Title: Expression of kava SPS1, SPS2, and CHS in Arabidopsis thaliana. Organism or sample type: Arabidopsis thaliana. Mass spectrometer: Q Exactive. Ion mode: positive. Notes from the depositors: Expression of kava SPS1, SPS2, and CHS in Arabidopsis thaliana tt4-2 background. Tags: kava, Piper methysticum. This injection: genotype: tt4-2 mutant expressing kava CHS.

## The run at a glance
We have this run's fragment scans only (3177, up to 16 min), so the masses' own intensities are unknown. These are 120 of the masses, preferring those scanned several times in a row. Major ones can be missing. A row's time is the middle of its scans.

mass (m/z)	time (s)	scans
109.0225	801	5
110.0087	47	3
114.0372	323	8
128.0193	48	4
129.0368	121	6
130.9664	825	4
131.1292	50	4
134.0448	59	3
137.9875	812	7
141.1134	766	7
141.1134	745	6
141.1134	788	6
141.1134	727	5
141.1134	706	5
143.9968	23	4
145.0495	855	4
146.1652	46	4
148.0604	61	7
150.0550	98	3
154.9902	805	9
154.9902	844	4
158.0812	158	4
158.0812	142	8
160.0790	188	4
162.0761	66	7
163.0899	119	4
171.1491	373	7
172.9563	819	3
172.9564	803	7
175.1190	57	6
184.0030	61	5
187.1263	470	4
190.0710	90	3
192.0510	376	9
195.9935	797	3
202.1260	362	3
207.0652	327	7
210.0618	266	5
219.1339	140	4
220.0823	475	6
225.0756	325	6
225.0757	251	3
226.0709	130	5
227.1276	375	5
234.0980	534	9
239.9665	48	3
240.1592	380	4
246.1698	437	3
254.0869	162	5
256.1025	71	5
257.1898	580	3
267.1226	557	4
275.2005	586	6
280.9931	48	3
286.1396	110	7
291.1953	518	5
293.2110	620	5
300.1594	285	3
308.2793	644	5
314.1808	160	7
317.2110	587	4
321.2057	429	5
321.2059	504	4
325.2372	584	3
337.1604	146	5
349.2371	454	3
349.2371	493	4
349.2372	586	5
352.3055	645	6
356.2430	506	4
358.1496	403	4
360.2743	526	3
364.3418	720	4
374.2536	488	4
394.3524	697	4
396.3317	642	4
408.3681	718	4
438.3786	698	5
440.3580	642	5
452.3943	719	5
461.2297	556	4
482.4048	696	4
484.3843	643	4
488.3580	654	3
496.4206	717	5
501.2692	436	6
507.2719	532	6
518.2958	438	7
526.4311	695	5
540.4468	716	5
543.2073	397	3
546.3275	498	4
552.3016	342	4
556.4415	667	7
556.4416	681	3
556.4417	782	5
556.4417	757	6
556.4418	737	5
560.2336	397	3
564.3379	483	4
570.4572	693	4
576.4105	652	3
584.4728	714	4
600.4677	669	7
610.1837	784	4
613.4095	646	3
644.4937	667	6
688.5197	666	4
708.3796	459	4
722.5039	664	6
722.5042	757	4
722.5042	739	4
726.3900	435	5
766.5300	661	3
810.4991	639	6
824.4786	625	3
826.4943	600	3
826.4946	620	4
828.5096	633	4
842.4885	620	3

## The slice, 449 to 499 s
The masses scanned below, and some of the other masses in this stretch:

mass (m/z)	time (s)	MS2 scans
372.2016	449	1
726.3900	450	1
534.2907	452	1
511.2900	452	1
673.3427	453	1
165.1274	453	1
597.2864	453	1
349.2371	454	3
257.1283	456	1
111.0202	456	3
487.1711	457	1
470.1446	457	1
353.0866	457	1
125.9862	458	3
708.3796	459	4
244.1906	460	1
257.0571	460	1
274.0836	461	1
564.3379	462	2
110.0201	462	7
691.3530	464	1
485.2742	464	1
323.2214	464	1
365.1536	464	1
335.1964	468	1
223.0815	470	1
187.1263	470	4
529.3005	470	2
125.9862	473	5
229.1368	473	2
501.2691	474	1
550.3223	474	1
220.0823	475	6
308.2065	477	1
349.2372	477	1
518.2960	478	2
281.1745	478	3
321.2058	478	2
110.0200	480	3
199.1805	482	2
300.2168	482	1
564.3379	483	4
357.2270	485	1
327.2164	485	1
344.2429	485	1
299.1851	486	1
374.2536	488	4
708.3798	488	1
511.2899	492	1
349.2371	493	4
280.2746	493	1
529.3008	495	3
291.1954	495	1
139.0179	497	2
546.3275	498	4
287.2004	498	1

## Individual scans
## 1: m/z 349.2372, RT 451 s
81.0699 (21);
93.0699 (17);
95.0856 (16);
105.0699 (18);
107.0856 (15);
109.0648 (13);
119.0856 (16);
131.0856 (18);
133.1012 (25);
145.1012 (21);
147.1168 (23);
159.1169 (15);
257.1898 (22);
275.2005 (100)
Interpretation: The ion is C21H33O4+.

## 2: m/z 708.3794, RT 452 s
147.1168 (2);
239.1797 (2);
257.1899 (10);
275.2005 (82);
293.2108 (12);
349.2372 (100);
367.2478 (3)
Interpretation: Ion C33H58NO15+, likely [M+NH4]+ of C33H54O15; structure open. Class: Fatty Acyls.
Ranked candidates for C33H54O15 [M+NH4]+:
  CCC=CCC1C(=O)C=CC1CCCCCCCC(=O)OC(CO)COC1OC(COC2OC(CO)C(O)C(O)C2O)C(O)C(O)C1O, p=11%
  CCC=CCC1C(=O)C=CC1CCCCCCCC(=O)OCC(O)COC1OC(COC2OC(CO)C(O)C(O)C2O)C(O)C(O)C1O (in silico), p=4%
  something else, p=85%

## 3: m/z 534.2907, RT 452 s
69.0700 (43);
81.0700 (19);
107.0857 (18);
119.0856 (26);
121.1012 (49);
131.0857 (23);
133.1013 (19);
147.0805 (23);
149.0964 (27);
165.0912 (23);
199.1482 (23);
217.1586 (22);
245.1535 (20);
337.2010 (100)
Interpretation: Ion C25H44NO11+, likely [M+NH4]+ of C25H40O11; structure open.

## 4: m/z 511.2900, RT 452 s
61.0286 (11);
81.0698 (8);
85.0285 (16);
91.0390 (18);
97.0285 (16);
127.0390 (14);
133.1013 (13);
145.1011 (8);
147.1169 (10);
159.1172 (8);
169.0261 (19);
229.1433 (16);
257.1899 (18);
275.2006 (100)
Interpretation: The ion is C27H43O9+.
Ranked candidates for C27H44O10 [M+H-H2O]+:
  CCC=CCC1C(=O)C=CC1CCCCCCCC(=O)OCC(O)COC1OC(CO)C(O)C(O)C1O, p=14%
  something else, p=86%

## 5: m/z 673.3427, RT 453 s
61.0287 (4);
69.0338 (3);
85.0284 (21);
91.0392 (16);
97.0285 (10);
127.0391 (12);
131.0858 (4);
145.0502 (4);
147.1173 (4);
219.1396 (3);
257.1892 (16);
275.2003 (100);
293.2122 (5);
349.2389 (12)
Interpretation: The ion is C33H53O14+.

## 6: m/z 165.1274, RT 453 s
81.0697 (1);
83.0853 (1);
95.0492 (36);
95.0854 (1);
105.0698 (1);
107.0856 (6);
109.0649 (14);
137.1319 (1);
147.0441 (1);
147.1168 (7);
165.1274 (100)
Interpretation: The ion is C11H17O+.

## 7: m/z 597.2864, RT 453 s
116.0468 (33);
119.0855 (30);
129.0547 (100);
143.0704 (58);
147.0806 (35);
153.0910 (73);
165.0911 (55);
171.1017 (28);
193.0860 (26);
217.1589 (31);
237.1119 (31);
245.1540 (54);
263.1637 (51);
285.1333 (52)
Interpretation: Tentative composition C28H46NaO12+. The call may need more than this one scan.

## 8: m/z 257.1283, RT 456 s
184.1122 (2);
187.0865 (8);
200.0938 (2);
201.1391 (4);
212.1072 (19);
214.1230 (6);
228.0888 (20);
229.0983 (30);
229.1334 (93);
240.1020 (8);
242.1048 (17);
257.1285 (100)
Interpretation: The ion is C15H17N2O2+.

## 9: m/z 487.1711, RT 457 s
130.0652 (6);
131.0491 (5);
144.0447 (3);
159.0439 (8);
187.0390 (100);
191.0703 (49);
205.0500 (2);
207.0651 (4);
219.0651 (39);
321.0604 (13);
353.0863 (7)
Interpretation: Ion C24H27N2O9+, likely [M+NH4]+ of C24H23NO9; structure open.

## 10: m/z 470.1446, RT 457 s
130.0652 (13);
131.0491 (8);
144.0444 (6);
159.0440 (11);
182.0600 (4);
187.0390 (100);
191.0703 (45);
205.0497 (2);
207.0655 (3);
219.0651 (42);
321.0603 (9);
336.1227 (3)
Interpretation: Appears at about the same time as scan 9, and the two masses fit one molecule, C24H23NO9, as [M+NH4]+ there and [M+H]+ here. The ion is then C24H24NO9+.

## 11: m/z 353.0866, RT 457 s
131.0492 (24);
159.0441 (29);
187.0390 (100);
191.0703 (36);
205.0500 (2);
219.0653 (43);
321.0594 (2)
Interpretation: Ion C16H17O9+, likely [M+H]+ of C16H16O9; structure open.

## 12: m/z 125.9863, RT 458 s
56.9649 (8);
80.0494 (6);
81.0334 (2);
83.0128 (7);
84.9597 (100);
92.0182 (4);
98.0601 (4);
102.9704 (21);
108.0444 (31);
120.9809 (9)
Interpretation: Probably not a sample metabolite as such: calcium adduct ion, CaC3H4NO2+.

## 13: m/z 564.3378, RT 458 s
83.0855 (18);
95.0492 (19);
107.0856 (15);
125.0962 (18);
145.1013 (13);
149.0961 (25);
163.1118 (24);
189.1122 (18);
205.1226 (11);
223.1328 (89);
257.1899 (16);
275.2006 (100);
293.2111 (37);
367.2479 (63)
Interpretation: Ion C27H50NO11+, likely [M+NH4]+ of C27H46O11; structure open.

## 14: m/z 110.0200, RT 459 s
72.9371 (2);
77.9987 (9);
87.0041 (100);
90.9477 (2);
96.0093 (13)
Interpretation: Likely inorganic or metal-containing ion.

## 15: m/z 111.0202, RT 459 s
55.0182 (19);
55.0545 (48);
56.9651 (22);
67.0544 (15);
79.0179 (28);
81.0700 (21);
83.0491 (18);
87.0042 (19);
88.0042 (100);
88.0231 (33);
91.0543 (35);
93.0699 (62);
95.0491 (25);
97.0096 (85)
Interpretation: By mass alone: 55.0182 C3H3O+.

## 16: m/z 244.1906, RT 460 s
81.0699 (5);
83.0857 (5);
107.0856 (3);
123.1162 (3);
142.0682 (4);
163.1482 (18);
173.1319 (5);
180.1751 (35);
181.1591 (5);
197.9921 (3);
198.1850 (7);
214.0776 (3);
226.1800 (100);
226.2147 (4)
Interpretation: Ion C13H26NO3+, likely [M+H]+ of C13H25NO3; structure open.
Ranked candidates for C13H25NO3 [M+H]+:
  13-amino-13-oxotridecanoic acid, NC(=O)CCCCCCCCCCCC(=O)O (in silico), p=21%
  something else, p=79%

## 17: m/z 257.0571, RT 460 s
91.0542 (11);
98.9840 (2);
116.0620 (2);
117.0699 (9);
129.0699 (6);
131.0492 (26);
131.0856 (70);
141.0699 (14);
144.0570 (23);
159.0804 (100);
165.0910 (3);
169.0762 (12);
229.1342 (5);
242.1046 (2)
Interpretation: Mass differences fit H3PO4 to 159.0804. Tentative composition C11H14O5P+.

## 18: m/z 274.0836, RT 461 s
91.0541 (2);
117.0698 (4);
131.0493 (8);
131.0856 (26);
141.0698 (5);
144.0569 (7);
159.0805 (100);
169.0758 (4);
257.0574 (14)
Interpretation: Mass differences fit NH3 to 257.0574. Tentative composition C11H17NO5P+.

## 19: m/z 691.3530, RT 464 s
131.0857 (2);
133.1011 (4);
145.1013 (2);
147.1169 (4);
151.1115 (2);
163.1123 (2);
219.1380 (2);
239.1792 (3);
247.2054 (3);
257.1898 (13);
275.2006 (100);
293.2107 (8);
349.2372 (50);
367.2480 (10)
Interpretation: Comes out with scan 2, and together they fit one molecule, C33H54O15, as [M+NH4]+ there and [M+H]+ here. Mass differences fit C12H20O10 to 367.2480. [M+H]+ of C33H54O15; a weak lead is CCC=CCC1C(=O)C=CC1CCCCCCCC(=O)OC(CO)COC1OC(COC2OC(CO)C(O)C(O)C2O)C(O)C(O)C1O or something close to it.

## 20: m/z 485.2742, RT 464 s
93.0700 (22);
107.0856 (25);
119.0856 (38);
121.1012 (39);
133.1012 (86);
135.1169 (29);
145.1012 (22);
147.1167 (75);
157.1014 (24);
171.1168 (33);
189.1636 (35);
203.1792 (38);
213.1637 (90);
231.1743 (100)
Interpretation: Tentatively the lipid MGMG 16:4 (C25H40O9, [M+H]+).

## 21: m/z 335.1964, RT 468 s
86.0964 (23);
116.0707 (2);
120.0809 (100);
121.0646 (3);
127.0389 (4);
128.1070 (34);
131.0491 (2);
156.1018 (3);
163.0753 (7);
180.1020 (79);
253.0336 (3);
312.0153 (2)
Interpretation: [M+H]+ of C18H26N2O4; a weak lead is COC(=O)C(Cc1ccccc1)NC(=O)C(CC(C)C)NC(C)=O or something close to it. Class: Carboxylic acids and derivatives.

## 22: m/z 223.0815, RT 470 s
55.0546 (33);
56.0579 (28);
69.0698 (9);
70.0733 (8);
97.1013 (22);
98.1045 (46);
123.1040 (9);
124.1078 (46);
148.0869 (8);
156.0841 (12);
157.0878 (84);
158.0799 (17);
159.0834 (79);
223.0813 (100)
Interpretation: By mass alone: 148.0869 C8H10N3+, 55.0546 C4H7+.

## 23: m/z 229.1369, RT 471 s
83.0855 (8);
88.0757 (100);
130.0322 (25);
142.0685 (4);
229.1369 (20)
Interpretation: [M+H]+ of C11H20N2OS, probably N-cyclohexylmorpholine-4-carbothioamide, S=C(NC1CCCCC1)N1CCOCC1. Class: Oxazinanes.
Ranked candidates for C11H20N2OS [M+H]+:
  N-cyclohexylmorpholine-4-carbothioamide, S=C(NC1CCCCC1)N1CCOCC1, p=74%
  something else, p=26%

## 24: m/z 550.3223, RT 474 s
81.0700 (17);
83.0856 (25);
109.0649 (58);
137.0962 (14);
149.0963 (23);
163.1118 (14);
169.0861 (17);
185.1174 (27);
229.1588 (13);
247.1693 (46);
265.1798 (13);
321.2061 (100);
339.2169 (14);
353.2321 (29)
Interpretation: Ion C26H48NO11+, likely [M+NH4]+ of C26H44O11; structure open.

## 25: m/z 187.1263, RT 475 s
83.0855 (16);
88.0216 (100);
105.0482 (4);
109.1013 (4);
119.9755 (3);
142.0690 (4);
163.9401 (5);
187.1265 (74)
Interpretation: [M+H]+ of C9H18N2S, probably 3-cyclohexyl-1,1-dimethylthiourea, CN(C)C(=S)NC1CCCCC1.
Ranked candidates for C9H18N2S [M+H]+:
  3-cyclohexyl-1,1-dimethylthiourea, CN(C)C(=S)NC1CCCCC1, p=75%
  something else, p=25%

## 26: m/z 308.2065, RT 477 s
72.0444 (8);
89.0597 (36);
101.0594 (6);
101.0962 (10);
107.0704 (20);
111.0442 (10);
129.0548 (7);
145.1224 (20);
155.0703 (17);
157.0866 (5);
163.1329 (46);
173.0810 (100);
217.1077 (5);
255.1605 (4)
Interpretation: The ion is C14H30NO6+.

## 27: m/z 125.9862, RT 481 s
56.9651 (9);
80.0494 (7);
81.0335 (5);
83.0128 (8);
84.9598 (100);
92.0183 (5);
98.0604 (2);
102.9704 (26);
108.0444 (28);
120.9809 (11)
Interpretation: Probably not a sample metabolite as such: calcium adduct ion, CaC3H4NO2+.

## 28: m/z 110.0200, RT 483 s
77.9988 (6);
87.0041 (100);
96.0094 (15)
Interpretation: Likely inorganic or metal-containing ion.

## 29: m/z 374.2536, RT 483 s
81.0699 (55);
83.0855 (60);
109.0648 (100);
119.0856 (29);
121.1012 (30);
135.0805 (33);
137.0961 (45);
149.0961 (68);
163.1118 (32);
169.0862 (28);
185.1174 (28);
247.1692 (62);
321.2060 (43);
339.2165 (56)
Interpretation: Mass differences fit H2O + NH3 to 339.2165. Tentatively the lipid MG 16:3;O2 (C19H32O6, [M+NH4]+).

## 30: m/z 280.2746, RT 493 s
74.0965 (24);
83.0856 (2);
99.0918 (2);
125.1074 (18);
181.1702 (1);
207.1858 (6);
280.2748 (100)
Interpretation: Ion C17H34N3+, likely [M+H]+ of C17H33N3; structure open.
Ranked candidates for C17H33N3 [M+H]+:
  2,3-dicyclohexyl-1,1-diethylguanidine, CCN(CC)C(=NC1CCCCC1)NC1CCCCC1, p=34%
  something else, p=66%

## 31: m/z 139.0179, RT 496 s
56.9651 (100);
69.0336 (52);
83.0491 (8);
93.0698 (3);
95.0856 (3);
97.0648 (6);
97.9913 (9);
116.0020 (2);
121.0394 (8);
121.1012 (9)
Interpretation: Probably not a sample metabolite as such: calcium adduct ion, CaC4H7N2O+. This scan alone may not settle the call.

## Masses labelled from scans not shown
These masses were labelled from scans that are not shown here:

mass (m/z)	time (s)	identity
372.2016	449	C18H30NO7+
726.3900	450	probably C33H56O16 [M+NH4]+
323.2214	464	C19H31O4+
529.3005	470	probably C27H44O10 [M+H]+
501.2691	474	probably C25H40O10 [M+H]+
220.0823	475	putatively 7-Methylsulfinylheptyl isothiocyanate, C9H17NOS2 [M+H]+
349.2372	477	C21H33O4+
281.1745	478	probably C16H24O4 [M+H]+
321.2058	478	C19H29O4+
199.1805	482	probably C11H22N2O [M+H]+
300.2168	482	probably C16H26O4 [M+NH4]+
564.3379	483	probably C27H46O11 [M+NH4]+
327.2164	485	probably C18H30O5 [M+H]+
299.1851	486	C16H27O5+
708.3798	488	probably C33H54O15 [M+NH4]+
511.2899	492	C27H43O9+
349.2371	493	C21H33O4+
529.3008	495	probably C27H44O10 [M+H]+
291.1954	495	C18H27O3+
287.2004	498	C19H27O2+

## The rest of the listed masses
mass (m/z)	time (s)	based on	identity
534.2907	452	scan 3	probably C25H40O11 [M+NH4]+
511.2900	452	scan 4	C27H43O9+
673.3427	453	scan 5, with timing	probably [M+H-2H2O]+ of the molecule that gives 726.3900 (C33H56O16)
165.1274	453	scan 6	C11H17O+
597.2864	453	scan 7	tentatively C28H46NaO12+
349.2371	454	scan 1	C21H33O4+
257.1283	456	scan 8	C15H17N2O2+
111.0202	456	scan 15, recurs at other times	no label (perhaps background, or a peak's tail)
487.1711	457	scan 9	probably C24H23NO9 [M+NH4]+
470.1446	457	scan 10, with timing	probably [M+H]+ of the molecule that gives 487.1711 (C24H23NO9)
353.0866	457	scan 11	probably C16H16O9 [M+H]+
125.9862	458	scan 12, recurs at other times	probably a calcium adduct ion (perhaps background, or a peak's tail)
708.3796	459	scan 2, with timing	probably [M+NH4]+ of the molecule that gives 691.3530 (C33H54O15)
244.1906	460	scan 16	probably C13H25NO3 [M+H]+
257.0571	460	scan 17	tentatively C11H14O5P+
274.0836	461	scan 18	tentatively C11H17NO5P+
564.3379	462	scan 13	probably C27H46O11 [M+NH4]+
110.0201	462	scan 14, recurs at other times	probably an inorganic or metal-containing ion (perhaps background, or a peak's tail)
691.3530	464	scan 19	tentatively CCC=CCC1C(=O)C=CC1CCCCCCCC(=O)OC(CO)COC1OC(COC2OC(CO)C(O)C(O)C2O)C(O)C(O)C1O or an isomer, C33H54O15 [M+H]+
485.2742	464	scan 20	tentatively MGMG 16:4, C25H40O9 [M+H]+
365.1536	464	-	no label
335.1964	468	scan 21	tentatively COC(=O)C(Cc1ccccc1)NC(=O)C(CC(C)C)NC(C)=O or an isomer, C18H26N2O4 [M+H]+
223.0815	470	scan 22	no label
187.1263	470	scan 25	likely 3-cyclohexyl-1,1-dimethylthiourea, C9H18N2S [M+H]+
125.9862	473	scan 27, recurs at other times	probably a calcium adduct ion (perhaps background, or a peak's tail)
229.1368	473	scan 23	likely N-cyclohexylmorpholine-4-carbothioamide, C11H20N2OS [M+H]+, usually a lab contaminant
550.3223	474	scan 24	probably C26H44O11 [M+NH4]+
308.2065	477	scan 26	C14H30NO6+
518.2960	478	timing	probably [M+NH4]+ of the molecule that gives 501.2691 (C25H40O10)
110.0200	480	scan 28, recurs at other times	probably an inorganic or metal-containing ion (perhaps background, or a peak's tail)
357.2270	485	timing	probably [M+H]+ of the molecule that gives 374.2536 (tentatively MG 16:3;O2)
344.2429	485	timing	probably [M+NH4]+ of the molecule that gives 327.2164 (C18H30O5)
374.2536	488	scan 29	tentatively MG 16:3;O2, C19H32O6 [M+NH4]+
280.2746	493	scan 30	probably C17H33N3 [M+H]+
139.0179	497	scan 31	probably a calcium adduct ion
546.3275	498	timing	probably [M+NH4]+ of the molecule that gives 529.3008 (C27H44O10)

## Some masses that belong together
- At 450 s, 2 masses probably come from one molecule, C33H56O16: 726.3900 [M+NH4]+ and 673.3427 [M+H-2H2O]+.
- At 457 s, 2 masses probably come from one molecule, C24H23NO9: 487.1711 [M+NH4]+ and 470.1446 [M+H]+.
- At 464 s, 2 masses probably come from one molecule, tentatively CCC=CCC1C(=O)C=CC1CCCCCCCC(=O)OC(CO)COC1OC(COC2OC(CO)C(O)C(O)C2O)C(O)C(O)C1O or an isomer (C33H54O15): 691.3530 [M+H]+ and 708.3796 [M+NH4]+.
- At 474 s, 2 masses probably come from one molecule, C25H40O10: 501.2691 [M+H]+ and 518.2960 [M+NH4]+.
- At 485 s, 2 masses probably come from one molecule, C18H30O5: 327.2164 [M+H]+ and 344.2429 [M+NH4]+.
- At 488 s, 2 masses probably come from one molecule, tentatively MG 16:3;O2 (C19H32O6): 374.2536 [M+NH4]+ and 357.2270 [M+H]+.
- At 495 s, 2 masses probably come from one molecule, C27H44O10: 529.3008 [M+H]+ and 546.3275 [M+NH4]+.